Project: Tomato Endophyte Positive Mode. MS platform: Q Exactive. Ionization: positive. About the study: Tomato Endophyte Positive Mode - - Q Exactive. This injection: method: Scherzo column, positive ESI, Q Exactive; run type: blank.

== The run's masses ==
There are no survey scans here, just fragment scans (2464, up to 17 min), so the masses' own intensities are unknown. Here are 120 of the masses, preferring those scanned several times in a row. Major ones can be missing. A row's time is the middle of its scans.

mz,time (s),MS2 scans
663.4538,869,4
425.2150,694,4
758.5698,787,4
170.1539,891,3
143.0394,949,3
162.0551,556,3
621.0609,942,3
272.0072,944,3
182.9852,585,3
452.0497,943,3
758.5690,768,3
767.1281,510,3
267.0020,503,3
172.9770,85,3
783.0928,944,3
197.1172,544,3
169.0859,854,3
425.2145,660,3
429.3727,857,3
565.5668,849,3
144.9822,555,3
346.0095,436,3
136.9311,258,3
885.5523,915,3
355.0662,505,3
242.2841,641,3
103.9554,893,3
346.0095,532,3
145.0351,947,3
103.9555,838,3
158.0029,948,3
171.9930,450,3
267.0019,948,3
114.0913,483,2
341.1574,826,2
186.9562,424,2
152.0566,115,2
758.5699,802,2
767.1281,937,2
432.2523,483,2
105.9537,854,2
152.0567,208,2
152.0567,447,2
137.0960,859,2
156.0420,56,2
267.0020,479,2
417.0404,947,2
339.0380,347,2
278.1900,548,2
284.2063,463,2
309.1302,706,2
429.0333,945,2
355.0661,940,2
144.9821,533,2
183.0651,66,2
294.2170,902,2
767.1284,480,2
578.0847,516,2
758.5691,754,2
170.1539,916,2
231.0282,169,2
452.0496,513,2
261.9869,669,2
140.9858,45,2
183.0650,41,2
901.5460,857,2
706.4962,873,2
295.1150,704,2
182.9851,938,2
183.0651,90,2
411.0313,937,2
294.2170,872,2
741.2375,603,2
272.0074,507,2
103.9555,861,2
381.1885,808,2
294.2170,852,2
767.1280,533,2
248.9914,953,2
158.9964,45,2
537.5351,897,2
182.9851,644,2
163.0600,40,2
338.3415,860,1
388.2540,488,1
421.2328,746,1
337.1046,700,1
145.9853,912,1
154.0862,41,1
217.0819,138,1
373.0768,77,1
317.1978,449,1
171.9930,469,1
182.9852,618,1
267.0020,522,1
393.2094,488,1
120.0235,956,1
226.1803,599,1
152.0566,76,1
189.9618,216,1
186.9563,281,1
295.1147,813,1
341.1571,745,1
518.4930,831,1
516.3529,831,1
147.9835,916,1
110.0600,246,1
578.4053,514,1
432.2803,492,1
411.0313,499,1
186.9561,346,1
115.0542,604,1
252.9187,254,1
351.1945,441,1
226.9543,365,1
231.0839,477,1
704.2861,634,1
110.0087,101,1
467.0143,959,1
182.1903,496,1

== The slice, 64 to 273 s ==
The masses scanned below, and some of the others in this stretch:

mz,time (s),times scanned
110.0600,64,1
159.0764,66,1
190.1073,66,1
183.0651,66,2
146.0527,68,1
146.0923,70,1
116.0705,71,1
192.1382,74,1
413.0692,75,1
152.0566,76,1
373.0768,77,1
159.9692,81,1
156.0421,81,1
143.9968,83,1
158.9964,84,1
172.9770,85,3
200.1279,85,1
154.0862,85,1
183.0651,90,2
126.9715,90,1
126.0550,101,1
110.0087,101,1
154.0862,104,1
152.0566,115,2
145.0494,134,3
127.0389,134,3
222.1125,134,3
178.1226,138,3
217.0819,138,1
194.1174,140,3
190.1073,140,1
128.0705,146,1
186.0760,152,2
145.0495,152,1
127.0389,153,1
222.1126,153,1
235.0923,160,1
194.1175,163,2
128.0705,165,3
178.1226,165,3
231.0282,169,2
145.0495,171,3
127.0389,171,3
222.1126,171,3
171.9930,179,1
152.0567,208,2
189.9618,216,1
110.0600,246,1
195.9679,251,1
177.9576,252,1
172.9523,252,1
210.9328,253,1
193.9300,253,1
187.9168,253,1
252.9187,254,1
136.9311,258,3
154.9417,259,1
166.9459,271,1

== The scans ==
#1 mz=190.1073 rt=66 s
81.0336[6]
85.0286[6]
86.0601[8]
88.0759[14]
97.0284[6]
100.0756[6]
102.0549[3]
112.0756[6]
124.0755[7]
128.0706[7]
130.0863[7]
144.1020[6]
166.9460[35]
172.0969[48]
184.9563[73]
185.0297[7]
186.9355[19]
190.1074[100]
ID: Ion formula C8H16NO4+; adduct and structure open.

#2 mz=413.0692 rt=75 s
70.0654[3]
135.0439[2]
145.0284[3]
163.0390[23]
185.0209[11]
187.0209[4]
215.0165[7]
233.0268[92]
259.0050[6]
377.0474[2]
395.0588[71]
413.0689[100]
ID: Best ion formula, uncertain: C15H18NaO12+. This ion alone may not settle the call.
Peak assignments:
- 413.0689 C15H18NaO12+ precursor
- 395.0588 C15H16NaO11+ (loss of H2O)
- 233.0268 C6H10NaO8+
- 215.0165 C6H8NaO7+
- 187.0209 C5H8NaO6+
- 185.0209 C9H6NaO3+
- 163.0390 C9H7O3+

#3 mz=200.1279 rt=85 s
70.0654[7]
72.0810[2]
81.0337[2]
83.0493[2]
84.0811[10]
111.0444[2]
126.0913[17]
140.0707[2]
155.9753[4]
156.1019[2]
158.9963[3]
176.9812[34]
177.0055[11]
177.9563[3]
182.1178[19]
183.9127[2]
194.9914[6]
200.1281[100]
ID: Ion formula C10H18NO3+; adduct and structure open.

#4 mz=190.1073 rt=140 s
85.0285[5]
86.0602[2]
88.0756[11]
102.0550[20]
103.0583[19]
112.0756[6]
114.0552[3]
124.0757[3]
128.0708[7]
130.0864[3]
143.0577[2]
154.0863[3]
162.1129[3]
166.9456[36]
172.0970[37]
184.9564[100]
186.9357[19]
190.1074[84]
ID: Ion formula C8H16NO4+; adduct and structure open.

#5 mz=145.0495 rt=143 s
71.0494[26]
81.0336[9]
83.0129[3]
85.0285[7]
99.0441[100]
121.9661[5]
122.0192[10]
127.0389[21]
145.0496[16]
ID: Ion formula C6H9O4+; adduct and structure open.
Peak assignments:
- 145.0496 C6H9O4+ precursor
- 127.0389 C6H7O3+ (loss of H2O)
- 99.0441 C5H7O2+ (loss of CH2O2)
- 85.0285 C4H5O2+ (loss of C2H4O2)
- 81.0336 C5H5O+ (loss of CH2O2 + H2O)
- 71.0494 C4H7O+ (loss of C2H2O3)

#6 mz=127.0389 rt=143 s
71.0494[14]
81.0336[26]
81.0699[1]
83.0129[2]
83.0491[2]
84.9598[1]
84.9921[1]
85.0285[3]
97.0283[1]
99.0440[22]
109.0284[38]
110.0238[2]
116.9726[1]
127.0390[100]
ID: Ion formula C6H7O3+; adduct and structure open.
Peak assignments:
- 127.0390 C6H7O3+ precursor
- 109.0284 C6H5O2+ (loss of H2O)
- 99.0440 C5H7O2+ (loss of CO)
- 85.0285 C4H5O2+ (loss of C2H2O)
- 83.0491 C5H7O+ (loss of CO2)
- 83.0129 C4H3O2+ (loss of C2H4O)
- 81.0336 C5H5O+ (loss of CH2O2)
- 71.0494 C4H7O+ (loss of C2O2)

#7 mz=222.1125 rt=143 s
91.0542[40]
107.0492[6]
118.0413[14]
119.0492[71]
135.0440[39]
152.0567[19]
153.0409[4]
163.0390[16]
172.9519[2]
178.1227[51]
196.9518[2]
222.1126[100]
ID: Ion formula C12H16NO3+; adduct and structure open.
Peak assignments:
- 222.1126 C12H16NO3+ precursor
- 178.1227 C11H16NO+ (loss of CO2)
- 163.0390 C9H7O3+ (loss of C3H9N)
- 135.0440 C8H7O2+ (loss of C4H9NO)
- 119.0492 C8H7O+
- 118.0413 C8H6O+•
- 107.0492 C7H7O+
- 91.0542 C7H7+

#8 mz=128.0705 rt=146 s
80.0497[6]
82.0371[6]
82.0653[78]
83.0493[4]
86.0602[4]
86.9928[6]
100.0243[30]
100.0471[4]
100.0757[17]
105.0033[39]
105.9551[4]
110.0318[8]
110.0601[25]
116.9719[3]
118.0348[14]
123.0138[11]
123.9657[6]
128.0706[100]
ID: Ion formula C6H10NO2+; adduct and structure open.
Peak assignments:
- 128.0706 C6H10NO2+ precursor
- 110.0601 C6H8NO+ (loss of H2O)
- 100.0757 C5H10NO+ (loss of CO)
- 86.0602 C4H8NO+ (loss of C2H2O)
- 83.0493 C5H7O+ (loss of CH3NO)
- 82.0653 C5H8N+ (loss of CH2O2)
- 80.0497 C5H6N+ (loss of CH4O2)

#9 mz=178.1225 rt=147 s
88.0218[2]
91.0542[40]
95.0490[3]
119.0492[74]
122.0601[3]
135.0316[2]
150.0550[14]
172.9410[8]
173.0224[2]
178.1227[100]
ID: Ion formula C11H16NO+; adduct and structure open.
Structure candidates for C11H16NO [M]+, most likely first:
- [(E)-2-(4-hydroxyphenyl)ethenyl]-trimethylazanium, C[N+](C)(C)C=Cc1ccc(O)cc1, p=0.12
- trimethyl(phenacyl)azanium, C[N+](C)(C)CC(=O)c1ccccc1, p=0.10
- trimethyl-(4-methylbenzoyl)azanium, Cc1ccc(C(=O)[N+](C)(C)C)cc1, p=0.06
- (2-formylphenyl)methyl-trimethylazanium, C[N+](C)(C)Cc1ccccc1C=O, p=0.05
- none of these, p=0.67
Peak assignments:
- 178.1227 C11H16NO+ precursor
- 122.0601 C7H8NO+ (loss of C4H8)
- 119.0492 C8H7O+ (loss of C3H9N)
- 95.0490 C6H7O+ (loss of C5H9N)
- 91.0542 C7H7+ (loss of C4H9NO)

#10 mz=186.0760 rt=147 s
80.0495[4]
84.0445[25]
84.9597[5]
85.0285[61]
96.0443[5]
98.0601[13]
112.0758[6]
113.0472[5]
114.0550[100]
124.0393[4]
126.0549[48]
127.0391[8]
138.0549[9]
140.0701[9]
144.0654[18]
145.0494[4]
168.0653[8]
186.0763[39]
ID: Ion formula C8H12NO4+; adduct and structure open.
Peak assignments:
- 186.0763 C8H12NO4+ precursor
- 168.0653 C8H10NO3+ (loss of H2O)
- 145.0494 C6H9O4+ (loss of C2H3N)
- 144.0654 C6H10NO3+ (loss of C2H2O)
- 140.0701 C7H10NO2+ (loss of CH2O2)
- 138.0549 C7H8NO2+ (loss of CH4O2)
- 127.0391 C6H7O3+ (loss of C2H5NO)
- 126.0549 C6H8NO2+ (loss of C2H4O2)
- 124.0393 C6H6NO2+ (loss of C2H6O2)
- 114.0550 C5H8NO2+ (loss of C3H4O2)
- 112.0758 C6H10NO+ (loss of C2H2O3)
- 98.0601 C5H8NO+ (loss of C3H4O3)
- 96.0443 C5H6NO+ (loss of C3H6O3)
- 85.0285 C4H5O2+
- 84.0445 C4H6NO+

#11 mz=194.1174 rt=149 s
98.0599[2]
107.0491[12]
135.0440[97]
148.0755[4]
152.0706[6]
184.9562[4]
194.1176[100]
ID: Ion formula C11H16NO2+; adduct and structure open.
Peak assignments:
- 194.1176 C11H16NO2+ precursor
- 152.0706 C8H10NO2+ (loss of C3H6)
- 148.0755 C9H10NO+ (loss of C2H6O)
- 135.0440 C8H7O2+ (loss of C3H9N)
- 107.0491 C7H7O+ (loss of C4H9NO)

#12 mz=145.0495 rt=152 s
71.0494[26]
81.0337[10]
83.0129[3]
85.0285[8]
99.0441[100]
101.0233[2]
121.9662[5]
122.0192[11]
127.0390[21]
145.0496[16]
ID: Ion formula C6H9O4+; adduct and structure open.
Peak assignments:
- 145.0496 C6H9O4+ precursor
- 127.0390 C6H7O3+ (loss of H2O)
- 99.0441 C5H7O2+ (loss of CH2O2)
- 85.0285 C4H5O2+ (loss of C2H4O2)
- 81.0337 C5H5O+ (loss of CH2O2 + H2O)
- 71.0494 C4H7O+ (loss of C2H2O3)

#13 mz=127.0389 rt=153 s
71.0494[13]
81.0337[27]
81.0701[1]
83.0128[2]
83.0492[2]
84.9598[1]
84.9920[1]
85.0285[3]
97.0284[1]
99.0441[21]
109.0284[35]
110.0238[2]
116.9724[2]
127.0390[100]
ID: Ion formula C6H7O3+; adduct and structure open.
Peak assignments:
- 127.0390 C6H7O3+ precursor
- 109.0284 C6H5O2+ (loss of H2O)
- 99.0441 C5H7O2+ (loss of CO)
- 97.0284 C5H5O2+ (loss of CH2O)
- 85.0285 C4H5O2+ (loss of C2H2O)
- 83.0492 C5H7O+ (loss of CO2)
- 83.0128 C4H3O2+ (loss of C2H4O)
- 81.0337 C5H5O+ (loss of CH2O2)
- 71.0494 C4H7O+ (loss of C2O2)

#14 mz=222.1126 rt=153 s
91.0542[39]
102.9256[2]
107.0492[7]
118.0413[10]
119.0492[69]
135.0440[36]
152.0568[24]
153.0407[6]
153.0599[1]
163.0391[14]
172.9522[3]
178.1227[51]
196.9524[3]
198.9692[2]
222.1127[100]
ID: Ion formula C12H16NO3+; adduct and structure open.
Peak assignments:
- 222.1127 C12H16NO3+ precursor
- 178.1227 C11H16NO+ (loss of CO2)
- 163.0391 C9H7O3+ (loss of C3H9N)
- 135.0440 C8H7O2+ (loss of C4H9NO)
- 119.0492 C8H7O+
- 118.0413 C8H6O+•
- 107.0492 C7H7O+
- 91.0542 C7H7+

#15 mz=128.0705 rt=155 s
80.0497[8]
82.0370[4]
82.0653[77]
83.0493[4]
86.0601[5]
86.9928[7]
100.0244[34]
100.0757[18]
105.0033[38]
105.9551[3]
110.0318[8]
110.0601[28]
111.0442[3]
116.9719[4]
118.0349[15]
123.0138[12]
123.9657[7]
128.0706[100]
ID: Ion formula C6H10NO2+; adduct and structure open.
Peak assignments:
- 128.0706 C6H10NO2+ precursor
- 111.0442 C6H7O2+ (loss of NH3)
- 110.0601 C6H8NO+ (loss of H2O)
- 100.0757 C5H10NO+ (loss of CO)
- 86.0601 C4H8NO+ (loss of C2H2O)
- 83.0493 C5H7O+ (loss of CH3NO)
- 82.0653 C5H8N+ (loss of CH2O2)
- 80.0497 C5H6N+ (loss of CH4O2)

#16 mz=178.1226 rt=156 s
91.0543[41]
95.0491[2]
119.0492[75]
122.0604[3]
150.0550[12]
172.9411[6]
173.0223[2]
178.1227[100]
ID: Ion formula C11H16NO+; adduct and structure open.
Structure candidates for C11H16NO [M]+, most likely first:
- [(E)-2-(4-hydroxyphenyl)ethenyl]-trimethylazanium, C[N+](C)(C)C=Cc1ccc(O)cc1, p=0.12
- trimethyl(phenacyl)azanium, C[N+](C)(C)CC(=O)c1ccccc1, p=0.10
- trimethyl-(4-methylbenzoyl)azanium, Cc1ccc(C(=O)[N+](C)(C)C)cc1, p=0.06
- (2-formylphenyl)methyl-trimethylazanium, C[N+](C)(C)Cc1ccccc1C=O, p=0.05
- none of these, p=0.67
Peak assignments:
- 178.1227 C11H16NO+ precursor
- 119.0492 C8H7O+ (loss of C3H9N)
- 91.0543 C7H7+ (loss of C4H9NO)

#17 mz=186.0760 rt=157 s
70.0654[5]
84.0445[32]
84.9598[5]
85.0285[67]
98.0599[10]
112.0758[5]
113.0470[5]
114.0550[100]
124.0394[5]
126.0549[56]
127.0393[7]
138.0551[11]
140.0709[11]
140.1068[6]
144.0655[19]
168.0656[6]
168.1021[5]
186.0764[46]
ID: Ion formula C8H12NO4+; adduct and structure open.
Peak assignments:
- 186.0764 C8H12NO4+ precursor
- 168.0656 C8H10NO3+ (loss of H2O)
- 144.0655 C6H10NO3+ (loss of C2H2O)
- 140.0709 C7H10NO2+ (loss of CH2O2)
- 138.0551 C7H8NO2+ (loss of CH4O2)
- 127.0393 C6H7O3+ (loss of C2H5NO)
- 126.0549 C6H8NO2+ (loss of C2H4O2)
- 124.0394 C6H6NO2+ (loss of C2H6O2)
- 114.0550 C5H8NO2+ (loss of C3H4O2)
- 112.0758 C6H10NO+ (loss of C2H2O3)
- 98.0599 C5H8NO+ (loss of C3H4O3)
- 85.0285 C4H5O2+
- 84.0445 C4H6NO+
- 70.0654 C4H8N+

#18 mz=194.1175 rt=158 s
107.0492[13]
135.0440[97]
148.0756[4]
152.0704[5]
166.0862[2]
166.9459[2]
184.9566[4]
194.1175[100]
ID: Ion formula C11H16NO2+; adduct and structure open.
Peak assignments:
- 194.1175 C11H16NO2+ precursor
- 152.0704 C8H10NO2+ (loss of C3H6)
- 135.0440 C8H7O2+ (loss of C3H9N)
- 107.0492 C7H7O+ (loss of C4H9NO)

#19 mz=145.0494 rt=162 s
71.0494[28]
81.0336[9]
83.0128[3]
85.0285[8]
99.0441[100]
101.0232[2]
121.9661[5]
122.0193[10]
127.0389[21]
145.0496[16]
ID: Ion formula C6H9O4+; adduct and structure open.
Peak assignments:
- 145.0496 C6H9O4+ precursor
- 127.0389 C6H7O3+ (loss of H2O)
- 99.0441 C5H7O2+ (loss of CH2O2)
- 85.0285 C4H5O2+ (loss of C2H4O2)
- 81.0336 C5H5O+ (loss of CH2O2 + H2O)
- 71.0494 C4H7O+ (loss of C2H2O3)

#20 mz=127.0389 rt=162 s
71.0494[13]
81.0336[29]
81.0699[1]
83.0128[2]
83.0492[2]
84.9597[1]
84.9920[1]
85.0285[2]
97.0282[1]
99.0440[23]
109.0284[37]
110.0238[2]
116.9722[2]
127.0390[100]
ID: Ion formula C6H7O3+; adduct and structure open.
Peak assignments:
- 127.0390 C6H7O3+ precursor
- 109.0284 C6H5O2+ (loss of H2O)
- 99.0440 C5H7O2+ (loss of CO)
- 97.0282 C5H5O2+ (loss of CH2O)
- 85.0285 C4H5O2+ (loss of C2H2O)
- 83.0492 C5H7O+ (loss of CO2)
- 83.0128 C4H3O2+ (loss of C2H4O)
- 81.0336 C5H5O+ (loss of CH2O2)
- 71.0494 C4H7O+ (loss of C2O2)

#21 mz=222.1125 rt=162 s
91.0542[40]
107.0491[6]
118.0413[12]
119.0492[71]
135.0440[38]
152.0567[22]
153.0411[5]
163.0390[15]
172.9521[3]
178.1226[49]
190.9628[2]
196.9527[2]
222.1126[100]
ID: Ion formula C12H16NO3+; adduct and structure open.
Peak assignments:
- 222.1126 C12H16NO3+ precursor
- 178.1226 C11H16NO+ (loss of CO2)
- 163.0390 C9H7O3+ (loss of C3H9N)
- 135.0440 C8H7O2+ (loss of C4H9NO)
- 119.0492 C8H7O+
- 118.0413 C8H6O+•
- 107.0491 C7H7O+
- 91.0542 C7H7+

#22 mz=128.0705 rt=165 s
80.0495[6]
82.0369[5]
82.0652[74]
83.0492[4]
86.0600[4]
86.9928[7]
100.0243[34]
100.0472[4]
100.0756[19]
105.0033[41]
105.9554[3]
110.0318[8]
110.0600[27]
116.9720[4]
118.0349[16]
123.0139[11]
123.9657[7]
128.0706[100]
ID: Ion formula C6H10NO2+; adduct and structure open.
Peak assignments:
- 128.0706 C6H10NO2+ precursor
- 110.0600 C6H8NO+ (loss of H2O)
- 100.0756 C5H10NO+ (loss of CO)
- 86.0600 C4H8NO+ (loss of C2H2O)
- 83.0492 C5H7O+ (loss of CH3NO)
- 82.0652 C5H8N+ (loss of CH2O2)
- 80.0495 C5H6N+ (loss of CH4O2)

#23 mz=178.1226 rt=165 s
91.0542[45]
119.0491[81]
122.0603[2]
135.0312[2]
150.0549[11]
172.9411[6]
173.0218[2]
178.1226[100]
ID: Ion formula C11H16NO+; adduct and structure open.
Structure candidates for C11H16NO [M]+, most likely first:
- [(E)-2-(4-hydroxyphenyl)ethenyl]-trimethylazanium, C[N+](C)(C)C=Cc1ccc(O)cc1, p=0.12
- trimethyl(phenacyl)azanium, C[N+](C)(C)CC(=O)c1ccccc1, p=0.10
- trimethyl-(4-methylbenzoyl)azanium, Cc1ccc(C(=O)[N+](C)(C)C)cc1, p=0.06
- (2-formylphenyl)methyl-trimethylazanium, C[N+](C)(C)Cc1ccccc1C=O, p=0.05
- none of these, p=0.67
Peak assignments:
- 178.1226 C11H16NO+ precursor
- 119.0491 C8H7O+ (loss of C3H9N)
- 91.0542 C7H7+ (loss of C4H9NO)

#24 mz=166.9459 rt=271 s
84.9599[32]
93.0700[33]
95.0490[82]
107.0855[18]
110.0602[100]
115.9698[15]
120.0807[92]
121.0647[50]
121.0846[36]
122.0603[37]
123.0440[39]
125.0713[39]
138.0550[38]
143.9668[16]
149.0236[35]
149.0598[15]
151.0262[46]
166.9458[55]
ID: Unassigned.

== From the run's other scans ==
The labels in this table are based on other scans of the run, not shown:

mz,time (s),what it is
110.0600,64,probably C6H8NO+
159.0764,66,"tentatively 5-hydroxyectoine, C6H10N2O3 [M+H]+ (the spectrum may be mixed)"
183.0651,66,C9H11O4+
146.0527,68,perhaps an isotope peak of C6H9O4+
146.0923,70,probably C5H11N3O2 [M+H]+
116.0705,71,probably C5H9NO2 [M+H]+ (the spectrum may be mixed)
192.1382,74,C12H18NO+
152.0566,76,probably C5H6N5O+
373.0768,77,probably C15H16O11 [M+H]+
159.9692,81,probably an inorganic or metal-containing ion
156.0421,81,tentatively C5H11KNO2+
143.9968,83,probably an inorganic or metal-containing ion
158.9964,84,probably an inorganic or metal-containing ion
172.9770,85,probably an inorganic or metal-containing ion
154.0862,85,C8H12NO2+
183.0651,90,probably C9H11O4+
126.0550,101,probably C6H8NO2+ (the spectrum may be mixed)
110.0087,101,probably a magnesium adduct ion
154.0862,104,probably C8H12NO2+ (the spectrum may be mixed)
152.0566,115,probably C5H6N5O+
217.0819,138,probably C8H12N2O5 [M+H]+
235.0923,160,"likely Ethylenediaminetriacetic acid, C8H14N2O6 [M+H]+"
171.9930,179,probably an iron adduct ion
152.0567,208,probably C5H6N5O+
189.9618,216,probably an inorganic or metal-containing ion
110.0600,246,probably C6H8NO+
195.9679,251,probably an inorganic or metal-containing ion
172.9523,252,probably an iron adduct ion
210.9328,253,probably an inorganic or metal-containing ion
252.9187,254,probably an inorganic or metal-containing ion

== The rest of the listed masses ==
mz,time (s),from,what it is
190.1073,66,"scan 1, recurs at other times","probably C8H16NO4+ (perhaps background, or a peak's tail)"
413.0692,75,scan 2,tentatively C15H18NaO12+
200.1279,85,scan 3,probably C10H18NO3+
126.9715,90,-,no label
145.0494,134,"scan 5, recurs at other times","C6H9O4+ (perhaps background, or a peak's tail)"
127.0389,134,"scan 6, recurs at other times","C6H7O3+ (perhaps background, or a peak's tail)"
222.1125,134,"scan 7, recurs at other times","C12H16NO3+ (perhaps background, or a peak's tail)"
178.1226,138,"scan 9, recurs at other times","C11H16NO+ (perhaps background, or a peak's tail)"
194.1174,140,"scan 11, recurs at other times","C11H16NO2+ (perhaps background, or a peak's tail)"
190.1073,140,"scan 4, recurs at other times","probably C8H16NO4+ (perhaps background, or a peak's tail)"
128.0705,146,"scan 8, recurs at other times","C6H10NO2+ (perhaps background, or a peak's tail)"
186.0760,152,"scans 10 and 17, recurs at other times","C8H12NO4+ (perhaps background, or a peak's tail)"
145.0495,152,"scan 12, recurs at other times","C6H9O4+ (perhaps background, or a peak's tail)"
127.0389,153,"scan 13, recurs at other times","C6H7O3+ (perhaps background, or a peak's tail)"
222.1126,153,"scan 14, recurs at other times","C12H16NO3+ (perhaps background, or a peak's tail)"
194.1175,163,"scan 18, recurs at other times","C11H16NO2+ (perhaps background, or a peak's tail)"
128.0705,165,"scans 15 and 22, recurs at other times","C6H10NO2+ (perhaps background, or a peak's tail)"
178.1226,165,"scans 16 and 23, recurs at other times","C11H16NO+ (perhaps background, or a peak's tail)"
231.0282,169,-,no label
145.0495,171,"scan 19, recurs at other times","C6H9O4+ (perhaps background, or a peak's tail)"
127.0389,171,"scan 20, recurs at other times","C6H7O3+ (perhaps background, or a peak's tail)"
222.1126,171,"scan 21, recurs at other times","C12H16NO3+ (perhaps background, or a peak's tail)"
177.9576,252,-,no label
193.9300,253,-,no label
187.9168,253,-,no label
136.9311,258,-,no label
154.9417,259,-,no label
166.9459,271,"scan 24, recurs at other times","no label (perhaps background, or a peak's tail)"